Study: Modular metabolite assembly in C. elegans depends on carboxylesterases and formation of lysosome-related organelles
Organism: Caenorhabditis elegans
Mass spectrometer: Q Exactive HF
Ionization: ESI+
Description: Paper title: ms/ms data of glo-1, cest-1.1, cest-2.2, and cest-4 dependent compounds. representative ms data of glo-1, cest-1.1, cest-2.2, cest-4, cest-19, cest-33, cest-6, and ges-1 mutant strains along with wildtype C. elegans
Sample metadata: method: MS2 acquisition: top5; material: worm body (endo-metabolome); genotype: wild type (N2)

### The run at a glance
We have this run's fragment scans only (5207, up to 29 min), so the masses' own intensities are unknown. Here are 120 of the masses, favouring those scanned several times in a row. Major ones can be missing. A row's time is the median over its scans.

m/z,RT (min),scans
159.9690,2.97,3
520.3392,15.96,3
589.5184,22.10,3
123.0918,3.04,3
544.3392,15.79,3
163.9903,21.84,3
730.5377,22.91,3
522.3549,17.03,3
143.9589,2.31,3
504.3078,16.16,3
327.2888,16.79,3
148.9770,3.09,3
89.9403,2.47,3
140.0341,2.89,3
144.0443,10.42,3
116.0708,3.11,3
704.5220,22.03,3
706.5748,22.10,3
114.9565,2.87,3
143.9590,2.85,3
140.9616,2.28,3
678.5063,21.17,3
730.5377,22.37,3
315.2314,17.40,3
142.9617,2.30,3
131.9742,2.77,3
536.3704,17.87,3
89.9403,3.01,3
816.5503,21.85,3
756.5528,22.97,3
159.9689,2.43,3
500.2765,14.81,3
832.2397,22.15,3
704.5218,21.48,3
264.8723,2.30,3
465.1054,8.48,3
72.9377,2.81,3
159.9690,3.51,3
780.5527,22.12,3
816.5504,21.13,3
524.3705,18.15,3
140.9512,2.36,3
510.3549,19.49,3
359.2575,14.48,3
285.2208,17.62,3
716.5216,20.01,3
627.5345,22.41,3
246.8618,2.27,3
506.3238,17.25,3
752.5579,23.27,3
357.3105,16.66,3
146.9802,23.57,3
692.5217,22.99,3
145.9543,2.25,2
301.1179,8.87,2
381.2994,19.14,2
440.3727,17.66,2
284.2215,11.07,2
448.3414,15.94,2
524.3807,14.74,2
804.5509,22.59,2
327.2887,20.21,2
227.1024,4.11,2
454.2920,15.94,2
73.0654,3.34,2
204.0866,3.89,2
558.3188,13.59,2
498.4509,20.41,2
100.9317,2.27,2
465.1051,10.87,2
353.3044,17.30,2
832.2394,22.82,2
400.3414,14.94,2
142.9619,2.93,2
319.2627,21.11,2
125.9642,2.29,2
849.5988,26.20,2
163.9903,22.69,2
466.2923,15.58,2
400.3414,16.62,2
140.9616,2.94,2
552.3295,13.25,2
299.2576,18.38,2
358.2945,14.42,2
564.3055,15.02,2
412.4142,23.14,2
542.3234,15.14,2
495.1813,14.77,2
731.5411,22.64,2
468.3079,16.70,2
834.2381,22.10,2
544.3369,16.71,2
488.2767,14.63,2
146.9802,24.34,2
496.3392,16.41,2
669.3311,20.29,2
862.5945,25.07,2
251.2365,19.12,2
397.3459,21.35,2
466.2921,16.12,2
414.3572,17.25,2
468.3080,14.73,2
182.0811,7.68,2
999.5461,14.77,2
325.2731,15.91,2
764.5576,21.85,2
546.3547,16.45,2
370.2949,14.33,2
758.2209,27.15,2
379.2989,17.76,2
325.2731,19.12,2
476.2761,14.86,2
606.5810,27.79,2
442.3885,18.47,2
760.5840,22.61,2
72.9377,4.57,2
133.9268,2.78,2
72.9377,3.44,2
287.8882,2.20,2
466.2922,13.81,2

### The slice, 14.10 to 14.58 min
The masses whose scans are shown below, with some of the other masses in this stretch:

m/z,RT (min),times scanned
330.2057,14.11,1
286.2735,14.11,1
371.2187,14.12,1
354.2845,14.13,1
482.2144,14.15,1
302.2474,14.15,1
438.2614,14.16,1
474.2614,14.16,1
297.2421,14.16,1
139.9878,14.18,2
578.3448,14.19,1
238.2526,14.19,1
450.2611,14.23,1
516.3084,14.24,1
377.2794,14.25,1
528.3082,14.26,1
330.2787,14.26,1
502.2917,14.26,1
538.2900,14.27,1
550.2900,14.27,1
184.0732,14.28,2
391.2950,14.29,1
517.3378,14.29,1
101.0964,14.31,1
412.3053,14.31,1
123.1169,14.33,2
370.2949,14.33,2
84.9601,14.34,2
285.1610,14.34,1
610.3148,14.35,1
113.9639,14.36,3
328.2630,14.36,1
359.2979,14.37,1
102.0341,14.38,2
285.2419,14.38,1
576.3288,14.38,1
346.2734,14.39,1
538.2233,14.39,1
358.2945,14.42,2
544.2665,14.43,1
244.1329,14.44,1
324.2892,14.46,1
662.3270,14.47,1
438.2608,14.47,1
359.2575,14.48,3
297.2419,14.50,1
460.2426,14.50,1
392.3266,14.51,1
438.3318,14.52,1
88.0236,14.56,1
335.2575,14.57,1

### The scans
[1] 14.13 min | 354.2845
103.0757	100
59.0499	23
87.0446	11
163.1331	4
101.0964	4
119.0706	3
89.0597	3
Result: C17H40NO6+; most likely C17H36O6 as [M+NH4]+. No structure assigned. Confidence 0.95. Class: Organooxygen compounds.
Assigned peaks: 59.0499: C3H7O+; 87.0446: C4H7O2+; 103.0757: C5H11O2+
Candidates for C17H36O6 [M+NH4]+, with the chance of each: CCCCOCCOCCOCOCCOCCOCCCC (42%); something else (58%)

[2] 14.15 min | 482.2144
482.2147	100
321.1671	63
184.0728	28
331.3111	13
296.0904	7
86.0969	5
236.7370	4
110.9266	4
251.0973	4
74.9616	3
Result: Low-mass fragments fit 86.0969 C5H12N+. Formula: undetermined. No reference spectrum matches.

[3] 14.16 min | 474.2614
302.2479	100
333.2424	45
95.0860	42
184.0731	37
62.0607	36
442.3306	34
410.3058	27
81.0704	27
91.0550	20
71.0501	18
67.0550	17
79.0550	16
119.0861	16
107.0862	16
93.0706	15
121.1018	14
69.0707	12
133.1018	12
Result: Tentative composition C23H41NO7P+. A better scan would help confirm this. Confidence 0.89.
Assigned peaks: 62.0607: C2H8NO+; 67.0550: C5H7+; 69.0707: C5H9+; 71.0501: C4H7O+; 79.0550: C6H7+; 81.0704: C6H9+; 91.0550: C7H7+; 93.0706: C7H9+; 95.0860: C7H11+; 107.0862: C8H11+; 119.0861: C9H11+; 121.1018: C9H13+; 133.1018: C10H13+; 184.0731: C5H15NO4P+; 302.2479: C20H32NO+ (loss of C3H9O6P); 333.2424: C21H33O3+ (loss of C2H8NO4P)

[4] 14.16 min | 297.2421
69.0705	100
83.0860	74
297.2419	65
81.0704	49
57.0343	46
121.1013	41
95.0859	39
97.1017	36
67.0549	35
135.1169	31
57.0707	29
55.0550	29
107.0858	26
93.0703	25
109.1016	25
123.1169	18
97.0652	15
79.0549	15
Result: The ion is C18H33O3+. Confidence 1.00. Class: Glycerolipids.
Assigned peaks: 55.0550: C4H7+; 57.0343: C3H5O+; 57.0707: C4H9+; 67.0549: C5H7+; 69.0705: C5H9+; 79.0549: C6H7+; 81.0704: C6H9+; 83.0860: C6H11+; 93.0703: C7H9+; 95.0859: C7H11+; 97.0652: C6H9O+; 97.1017: C7H13+; 107.0858: C8H11+ (loss of C10H22O3); 109.1016: C8H13+ (loss of C10H20O3); 121.1013: C9H13+ (loss of C9H20O3); 123.1169: C9H15+ (loss of C9H18O3); 135.1169: C10H15+ (loss of C8H18O3); 297.2419: precursor

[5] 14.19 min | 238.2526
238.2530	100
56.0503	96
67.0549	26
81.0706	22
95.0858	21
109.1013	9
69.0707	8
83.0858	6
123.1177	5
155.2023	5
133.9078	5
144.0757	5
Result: The ion is C16H32N+. Confidence 0.99.
Assigned peaks: 56.0503: C3H6N+ (loss of C13H26); 67.0549: C5H7+ (loss of C11H25N); 69.0707: C5H9+ (loss of C11H23N); 81.0706: C6H9+ (loss of C10H23N); 83.0858: C6H11+ (loss of C10H21N); 95.0858: C7H11+ (loss of C9H21N); 109.1013: C8H13+ (loss of C8H19N); 123.1177: C9H15+ (loss of C7H17N); 238.2530: precursor

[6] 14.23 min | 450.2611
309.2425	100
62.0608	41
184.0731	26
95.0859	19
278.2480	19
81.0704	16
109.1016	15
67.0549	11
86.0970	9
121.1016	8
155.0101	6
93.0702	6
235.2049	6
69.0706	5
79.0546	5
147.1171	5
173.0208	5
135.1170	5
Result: The ion is C21H41NO7P+. Confidence 1.00.
Assigned peaks: 62.0608: C2H8NO+; 67.0549: C5H7+; 69.0706: C5H9+; 79.0546: C6H7+; 81.0704: C6H9+; 86.0970: C5H12N+; 93.0702: C7H9+; 95.0859: C7H11+; 109.1016: C8H13+; 121.1016: C9H13+; 135.1170: C10H15+; 147.1171: C11H15+; 155.0101: C3H8O5P+; 173.0208: C3H10O6P+; 184.0731: C5H15NO4P+; 278.2480: C18H32NO+ (loss of C3H9O6P); 309.2425: C19H33O3+ (loss of C2H8NO4P)

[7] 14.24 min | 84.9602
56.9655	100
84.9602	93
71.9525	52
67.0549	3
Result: Likely inorganic or metal-containing ion. Confidence 0.80.

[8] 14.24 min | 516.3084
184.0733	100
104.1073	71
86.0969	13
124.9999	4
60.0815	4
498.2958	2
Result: lysophosphatidylcholine; LPC 18:4; C26H46NO7P; [M+H]+.
Assigned peaks: 86.0969: C5H12N+; 104.1073: C5H14NO+; 124.9999: C2H6O4P+; 184.0733: C5H15NO4P+

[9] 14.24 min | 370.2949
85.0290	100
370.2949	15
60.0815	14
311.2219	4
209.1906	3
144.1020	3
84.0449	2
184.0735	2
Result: C21H40NO4+; most likely C21H40NO4 as [M]+. No structure assigned. Confidence 0.89. Class: Fatty Acyls.
Assigned peaks: 60.0815: C3H10N+; 85.0290: C4H5O2+; 370.2949: precursor

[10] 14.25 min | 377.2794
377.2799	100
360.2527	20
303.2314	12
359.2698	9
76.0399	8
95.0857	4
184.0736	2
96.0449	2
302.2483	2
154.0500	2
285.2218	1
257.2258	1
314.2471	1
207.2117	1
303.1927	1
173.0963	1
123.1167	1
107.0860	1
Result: The ion is C22H37N2O3+.

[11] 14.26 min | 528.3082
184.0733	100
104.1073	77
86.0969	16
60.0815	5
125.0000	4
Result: Lipid: LPC 19:5 (C27H46NO7P, [M+H]+).
Assigned peaks: 60.0815: C3H10N+; 86.0969: C5H12N+; 104.1073: C5H14NO+; 125.0000: C2H6O4P+; 184.0733: C5H15NO4P+

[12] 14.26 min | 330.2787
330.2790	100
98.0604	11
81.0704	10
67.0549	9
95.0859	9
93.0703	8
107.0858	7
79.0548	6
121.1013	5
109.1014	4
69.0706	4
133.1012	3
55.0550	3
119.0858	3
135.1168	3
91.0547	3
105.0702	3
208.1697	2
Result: The ion is C22H36NO+. Confidence 0.96.
Assigned peaks: 55.0550: C4H7+; 67.0549: C5H7+; 69.0706: C5H9+; 79.0548: C6H7+; 81.0704: C6H9+; 91.0547: C7H7+; 93.0703: C7H9+; 95.0859: C7H11+; 98.0604: C5H8NO+; 105.0702: C8H9+; 107.0858: C8H11+; 109.1014: C8H13+; 119.0858: C9H11+; 121.1013: C9H13+; 133.1012: C10H13+ (loss of C12H23NO); 135.1168: C10H15+ (loss of C12H21NO); 208.1697: C13H22NO+ (loss of C9H14); 330.2790: precursor

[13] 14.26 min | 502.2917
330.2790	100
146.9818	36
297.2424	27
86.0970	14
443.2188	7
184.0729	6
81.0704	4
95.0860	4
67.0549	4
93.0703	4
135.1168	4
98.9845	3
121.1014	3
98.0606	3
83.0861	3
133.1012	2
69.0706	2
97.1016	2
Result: C25H45NO7P+; most likely C25H44NO7P as [M+H]+. No structure assigned.

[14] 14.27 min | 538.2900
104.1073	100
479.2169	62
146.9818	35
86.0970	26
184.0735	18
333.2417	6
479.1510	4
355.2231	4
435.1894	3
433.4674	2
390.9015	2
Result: Elutes with scan 8, and the two masses fit one molecule, C26H46NO7P, as [M+H]+ there and [M+Na]+ here. Tentatively the lipid LPC 18:4 (C26H46NO7P, [M+Na]+). Confidence 0.59.
Assigned peaks: 86.0970: C5H12N+; 104.1073: C5H14NO+; 146.9818: C2H5NaO4P+; 333.2417: C19H34NaO3+; 479.2169: C23H37NaO7P+ (loss of C3H9N)

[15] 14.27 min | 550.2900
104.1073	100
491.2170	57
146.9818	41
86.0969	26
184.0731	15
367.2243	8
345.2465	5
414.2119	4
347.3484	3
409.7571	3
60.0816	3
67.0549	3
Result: Appears at about the same time as scan 11, and together they fit one molecule, C27H46NO7P, as [M+H]+ there and [M+Na]+ here. Tentatively the lipid LPC 19:5 (C27H46NO7P, [M+Na]+). Another ion of the same compound would help confirm this. Confidence 0.68.
Assigned peaks: 86.0969: C5H12N+; 104.1073: C5H14NO+; 146.9818: C2H5NaO4P+; 367.2243: C22H32NaO3+ (loss of C5H14NO4P); 491.2170: C24H37NaO7P+ (loss of C3H9N)

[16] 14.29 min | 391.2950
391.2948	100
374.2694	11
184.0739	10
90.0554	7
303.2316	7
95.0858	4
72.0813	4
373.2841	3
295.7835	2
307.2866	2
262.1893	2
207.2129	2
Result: Precursor loses NH3 to 374.2694. Low-mass fragments fit 95.0858 C7H11+, 90.0554 C3H8NO2+, 72.0813 C4H10N+. Formula: undetermined. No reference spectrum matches.

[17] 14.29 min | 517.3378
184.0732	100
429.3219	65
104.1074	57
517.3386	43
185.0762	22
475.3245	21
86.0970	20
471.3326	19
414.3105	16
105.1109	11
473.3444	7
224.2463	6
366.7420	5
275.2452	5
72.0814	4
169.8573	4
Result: Low-mass fragments fit 104.1074 C5H14NO+, 86.0970 C5H12N+. Formula: undetermined. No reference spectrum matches.

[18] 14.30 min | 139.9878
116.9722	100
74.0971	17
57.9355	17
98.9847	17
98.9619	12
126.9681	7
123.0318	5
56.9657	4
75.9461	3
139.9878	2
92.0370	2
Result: Likely inorganic or metal-containing ion. Confidence 0.80.

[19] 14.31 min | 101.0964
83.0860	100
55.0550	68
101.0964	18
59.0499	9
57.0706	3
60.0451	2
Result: C6H13O+; most likely C6H12O as [M+H]+. No structure assigned. Confidence 0.89.
Assigned peaks: 55.0550: C4H7+ (loss of C2H6O); 59.0499: C3H7O+ (loss of C3H6); 83.0860: C6H11+ (loss of H2O); 101.0964: precursor
Candidates for C6H12O [M+H]+, with the chance of each: Ethyl isopropyl ketone, CCC(=O)C(C)C (12%); Methyl isobutyl ketone, CC(=O)CC(C)C (3%); something else (85%)

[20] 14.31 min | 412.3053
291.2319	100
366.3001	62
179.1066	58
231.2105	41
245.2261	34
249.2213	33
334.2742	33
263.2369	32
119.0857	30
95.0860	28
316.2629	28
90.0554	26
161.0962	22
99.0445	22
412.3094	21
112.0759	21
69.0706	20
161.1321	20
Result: C23H42NO5+; most likely C23H41NO5 as [M+H]+. No structure assigned. Confidence 0.82.
Assigned peaks: 69.0706: C5H9+; 90.0554: C3H8NO2+; 95.0860: C7H11+; 99.0445: C5H7O2+; 112.0759: C6H10NO+; 119.0857: C9H11+; 161.0962: C11H13O+; 161.1321: C12H17+; 179.1066: C11H15O2+; 249.2213: C17H29O+ (loss of C6H13NO4); 263.2369: C18H31O+ (loss of C5H11NO4); 291.2319: C19H31O2+ (loss of C4H11NO3); 334.2742: C21H36NO2+ (loss of C2H6O3); 412.3094: precursor

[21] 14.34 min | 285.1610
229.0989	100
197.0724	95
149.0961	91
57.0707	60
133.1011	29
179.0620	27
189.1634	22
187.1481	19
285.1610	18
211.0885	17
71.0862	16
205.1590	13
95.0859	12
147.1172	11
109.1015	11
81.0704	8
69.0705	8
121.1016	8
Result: Precursor loses C4H8 to 229.0989. Low-mass fragments fit 147.1172 C11H15+, 133.1011 C10H13+, 121.1016 C9H13+, 109.1015 C8H13+, 95.0859 C7H11+, 81.0704 C6H9+, 71.0862 C5H11+, 69.0705 C5H9+. Formula: undetermined. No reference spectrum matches.

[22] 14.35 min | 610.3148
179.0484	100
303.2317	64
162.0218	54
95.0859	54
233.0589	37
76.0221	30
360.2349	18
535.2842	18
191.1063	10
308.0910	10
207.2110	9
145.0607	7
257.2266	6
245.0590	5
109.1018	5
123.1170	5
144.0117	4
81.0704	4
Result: Tentative composition C30H48N3O8S+. Confidence 0.67.
Assigned peaks: 76.0221: C2H6NS+; 95.0859: C7H11+; 109.1018: C8H13+; 123.1170: C9H15+; 144.0117: C5H6NO2S+; 145.0607: C5H9N2O3+; 191.1063: C10H13N3O+•; 207.2110: C15H27+; 257.2266: C19H29+; 303.2317: C18H29N3O+•; 308.0910: C15H16O7+•; 535.2842: C28H43N2O6S+ (loss of C2H5NO2)
Candidates for C30H47N3O8S [M+H]+, with the chance of each: CCCCCCCCCCCC=CC=CC=CC=C(NC(CCC(=O)NC(CS)C(=O)NCC(=O)O)C(=O)O)C(=O)O (5%); CCCCCC=CCC=CC=CC=CC(CCCCC(=O)O)SCC(NC(=O)CCC(N)C(=O)O)C(=O)NCC(=O)O (4%); CC1=C(CCC2C(=O)OCC2SCC(NC(=O)CCC(N)C(=O)O)C(=O)NCC(=O)O)C2(C)CCCC(C)(C)C2CC1 (in silico) (3%); something else (88%)

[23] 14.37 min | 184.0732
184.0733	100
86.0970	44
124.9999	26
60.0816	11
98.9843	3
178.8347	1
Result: C5H15NO4P, seen as [M]+; assigned to Phosphocholine, C[N+](C)(C)CCOP(=O)([O-])O. Confidence 0.97.
Assigned peaks: 60.0816: C3H10N+ protonated trimethylamine; 86.0970: C5H12N+ (loss of H3PO4); 98.9843: H4O4P+ (loss of C5H11N); 124.9999: C2H6O4P+ (loss of C3H9N); 184.0733: precursor
Candidates for C5H14NO4P [M]+, with the chance of each: Phosphocholine, C[N+](C)(C)CCOP(=O)([O-])O (97%); something else (3%)

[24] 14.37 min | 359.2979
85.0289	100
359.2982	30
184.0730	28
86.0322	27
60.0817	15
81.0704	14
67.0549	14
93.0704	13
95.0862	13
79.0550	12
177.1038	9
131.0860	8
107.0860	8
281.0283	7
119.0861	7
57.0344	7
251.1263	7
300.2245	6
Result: The ion is C20H40NO4+. The selected precursor is its M+1 isotope peak. Confidence 0.94.

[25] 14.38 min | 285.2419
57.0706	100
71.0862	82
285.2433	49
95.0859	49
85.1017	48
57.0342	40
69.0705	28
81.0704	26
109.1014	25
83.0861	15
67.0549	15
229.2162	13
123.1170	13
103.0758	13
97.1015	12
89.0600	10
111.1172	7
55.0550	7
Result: The ion is C17H33O3+. Confidence 1.00.
Assigned peaks: 55.0550: C4H7+; 57.0342: C3H5O+; 57.0706: C4H9+; 67.0549: C5H7+; 69.0705: C5H9+; 71.0862: C5H11+; 81.0704: C6H9+; 83.0861: C6H11+; 85.1017: C6H13+; 95.0859: C7H11+ (loss of C10H22O3); 97.1015: C7H13+ (loss of C10H20O3); 103.0758: C5H11O2+ (loss of C12H22O); 109.1014: C8H13+ (loss of C9H20O3); 111.1172: C8H15+ (loss of C9H18O3); 123.1170: C9H15+ (loss of C8H18O3); 229.2162: C14H29O2+ (loss of C3H4O); 285.2433: precursor

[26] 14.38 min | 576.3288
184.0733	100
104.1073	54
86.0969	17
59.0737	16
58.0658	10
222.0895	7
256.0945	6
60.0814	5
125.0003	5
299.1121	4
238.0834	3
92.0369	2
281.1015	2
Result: C28H51NO9P+; most likely C28H50NO9P as [M+H]+. No structure assigned. Confidence 0.95. Class: Glycerophospholipids.
Assigned peaks: 58.0658: C3H8N+; 60.0814: C3H10N+; 86.0969: C5H12N+; 104.1073: C5H14NO+; 125.0003: C2H6O4P+; 184.0733: C5H15NO4P+; 222.0895: C8H17NO4P+; 256.0945: C8H19NO6P+

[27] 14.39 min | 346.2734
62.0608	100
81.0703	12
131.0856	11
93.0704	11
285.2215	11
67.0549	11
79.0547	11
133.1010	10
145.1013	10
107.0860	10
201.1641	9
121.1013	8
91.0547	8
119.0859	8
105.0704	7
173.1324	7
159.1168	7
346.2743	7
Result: Level 3: NAE 20:5 | C22H35NO2 | [M+H]+.
Assigned peaks: 62.0608: C2H8NO+; 67.0549: C5H7+; 79.0547: C6H7+; 81.0703: C6H9+; 91.0547: C7H7+; 93.0704: C7H9+; 105.0704: C8H9+; 107.0860: C8H11+; 119.0859: C9H11+; 121.1013: C9H13+; 131.0856: C10H11+; 133.1010: C10H13+; 145.1013: C11H13+; 159.1168: C12H15+ (loss of C10H21NO2); 173.1324: C13H17+ (loss of C9H19NO2); 201.1641: C15H21+ (loss of C7H15NO2); 285.2215: C20H29O+ (loss of C2H7NO); 346.2743: precursor

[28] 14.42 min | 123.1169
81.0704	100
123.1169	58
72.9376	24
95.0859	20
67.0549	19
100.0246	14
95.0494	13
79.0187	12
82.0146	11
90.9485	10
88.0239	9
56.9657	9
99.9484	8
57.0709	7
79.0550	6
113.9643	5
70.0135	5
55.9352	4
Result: Tentative composition C9H15+. Possibly formed in the source. Confidence 0.77.
Assigned peaks: 57.0709: C4H9+ (loss of C5H6); 67.0549: C5H7+ (loss of C4H8); 79.0550: C6H7+ (loss of C3H8); 81.0704: C6H9+ (loss of C3H6); 95.0859: C7H11+ (loss of C2H4); 123.1169: precursor

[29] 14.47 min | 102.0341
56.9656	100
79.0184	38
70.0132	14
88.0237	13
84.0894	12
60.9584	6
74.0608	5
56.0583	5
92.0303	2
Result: Formula: undetermined. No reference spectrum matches.

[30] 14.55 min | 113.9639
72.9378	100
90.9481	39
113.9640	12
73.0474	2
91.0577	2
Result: Reads as iron adduct ion (FeC2H4NO+). Confidence 0.97.

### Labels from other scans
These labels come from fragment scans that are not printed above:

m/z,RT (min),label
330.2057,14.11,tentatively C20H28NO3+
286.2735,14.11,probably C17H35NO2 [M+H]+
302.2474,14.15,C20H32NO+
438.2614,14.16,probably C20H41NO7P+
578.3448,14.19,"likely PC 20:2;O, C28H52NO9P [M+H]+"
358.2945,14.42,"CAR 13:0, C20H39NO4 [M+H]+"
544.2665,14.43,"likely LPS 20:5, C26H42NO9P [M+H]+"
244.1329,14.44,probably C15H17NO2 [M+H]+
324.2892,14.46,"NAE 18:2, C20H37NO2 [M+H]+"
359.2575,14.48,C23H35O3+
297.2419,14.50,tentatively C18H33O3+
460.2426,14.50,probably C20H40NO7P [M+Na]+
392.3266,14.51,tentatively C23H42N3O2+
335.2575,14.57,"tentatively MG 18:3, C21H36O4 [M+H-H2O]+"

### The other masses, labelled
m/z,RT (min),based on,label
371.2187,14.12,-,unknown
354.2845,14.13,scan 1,probably C17H36O6 [M+NH4]+
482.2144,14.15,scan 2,unknown
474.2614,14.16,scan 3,tentatively C23H41NO7P+
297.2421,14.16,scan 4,C18H33O3+
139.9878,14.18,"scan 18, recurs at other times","probably an inorganic or metal-containing ion (perhaps background, or a peak's tail)"
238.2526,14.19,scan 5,C16H32N+
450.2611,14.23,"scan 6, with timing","C21H41NO7P+, though it may just be [M+K]+ of the molecule that gives 412.3053 (C23H41NO5)"
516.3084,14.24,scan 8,"LPC 18:4, C26H46NO7P [M+H]+"
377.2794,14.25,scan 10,probably C22H37N2O3+
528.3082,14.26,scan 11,"LPC 19:5, C27H46NO7P [M+H]+"
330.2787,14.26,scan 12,C22H36NO+
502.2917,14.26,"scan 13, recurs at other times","probably C25H44NO7P [M+H]+ (perhaps background, or a peak's tail)"
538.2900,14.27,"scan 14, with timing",probably [M+Na]+ of the molecule that gives 516.3084 (LPC 18:4)
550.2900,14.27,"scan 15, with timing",probably [M+Na]+ of the molecule that gives 528.3082 (LPC 19:5)
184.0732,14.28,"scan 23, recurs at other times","Phosphocholine, C5H15NO4P [M]+ (perhaps background, or a peak's tail)"
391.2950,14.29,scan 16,unknown
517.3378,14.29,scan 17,unknown
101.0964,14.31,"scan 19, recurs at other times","probably C6H12O [M+H]+ (perhaps background, or a peak's tail)"
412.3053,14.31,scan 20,probably C23H41NO5 [M+H]+
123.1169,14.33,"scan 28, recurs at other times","tentatively C9H15+ (perhaps background, or a peak's tail)"
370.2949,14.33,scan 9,probably C21H40NO4 [M]+
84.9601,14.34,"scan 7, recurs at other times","probably an inorganic or metal-containing ion (perhaps background, or a peak's tail)"
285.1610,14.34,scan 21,unknown
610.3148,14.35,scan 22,tentatively C30H48N3O8S+
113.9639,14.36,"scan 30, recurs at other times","probably an iron adduct ion (perhaps background, or a peak's tail)"
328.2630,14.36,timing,probably [M+H-H2O]+ of the molecule that gives 346.2734 (NAE 20:5)
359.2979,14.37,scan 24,perhaps an isotope peak of C20H40NO4+
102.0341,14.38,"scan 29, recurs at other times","unknown (perhaps background, or a peak's tail)"
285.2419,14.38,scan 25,C17H33O3+
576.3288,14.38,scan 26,probably C28H50NO9P [M+H]+
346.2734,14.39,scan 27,"NAE 20:5, C22H35NO2 [M+H]+"
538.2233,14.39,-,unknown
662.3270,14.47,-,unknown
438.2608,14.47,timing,probably [M+H]+ of the molecule that gives 460.2426 (C20H40NO7P)
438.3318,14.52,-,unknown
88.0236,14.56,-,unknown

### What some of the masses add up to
- At 14.24 min, 2 masses probably come from one molecule, LPC 18:4 (C26H46NO7P): 516.3084 [M+H]+ and 538.2900 [M+Na]+.
- At 14.26 min, 2 masses probably come from one molecule, LPC 19:5 (C27H46NO7P): 528.3082 [M+H]+ and 550.2900 [M+Na]+.
- At 14.39 min, 2 masses probably come from one molecule, NAE 20:5 (C22H35NO2): 346.2734 [M+H]+ and 328.2630 [M+H-H2O]+.
- At 14.50 min, 2 masses probably come from one molecule, C20H40NO7P: 460.2426 [M+Na]+ and 438.2608 [M+H]+.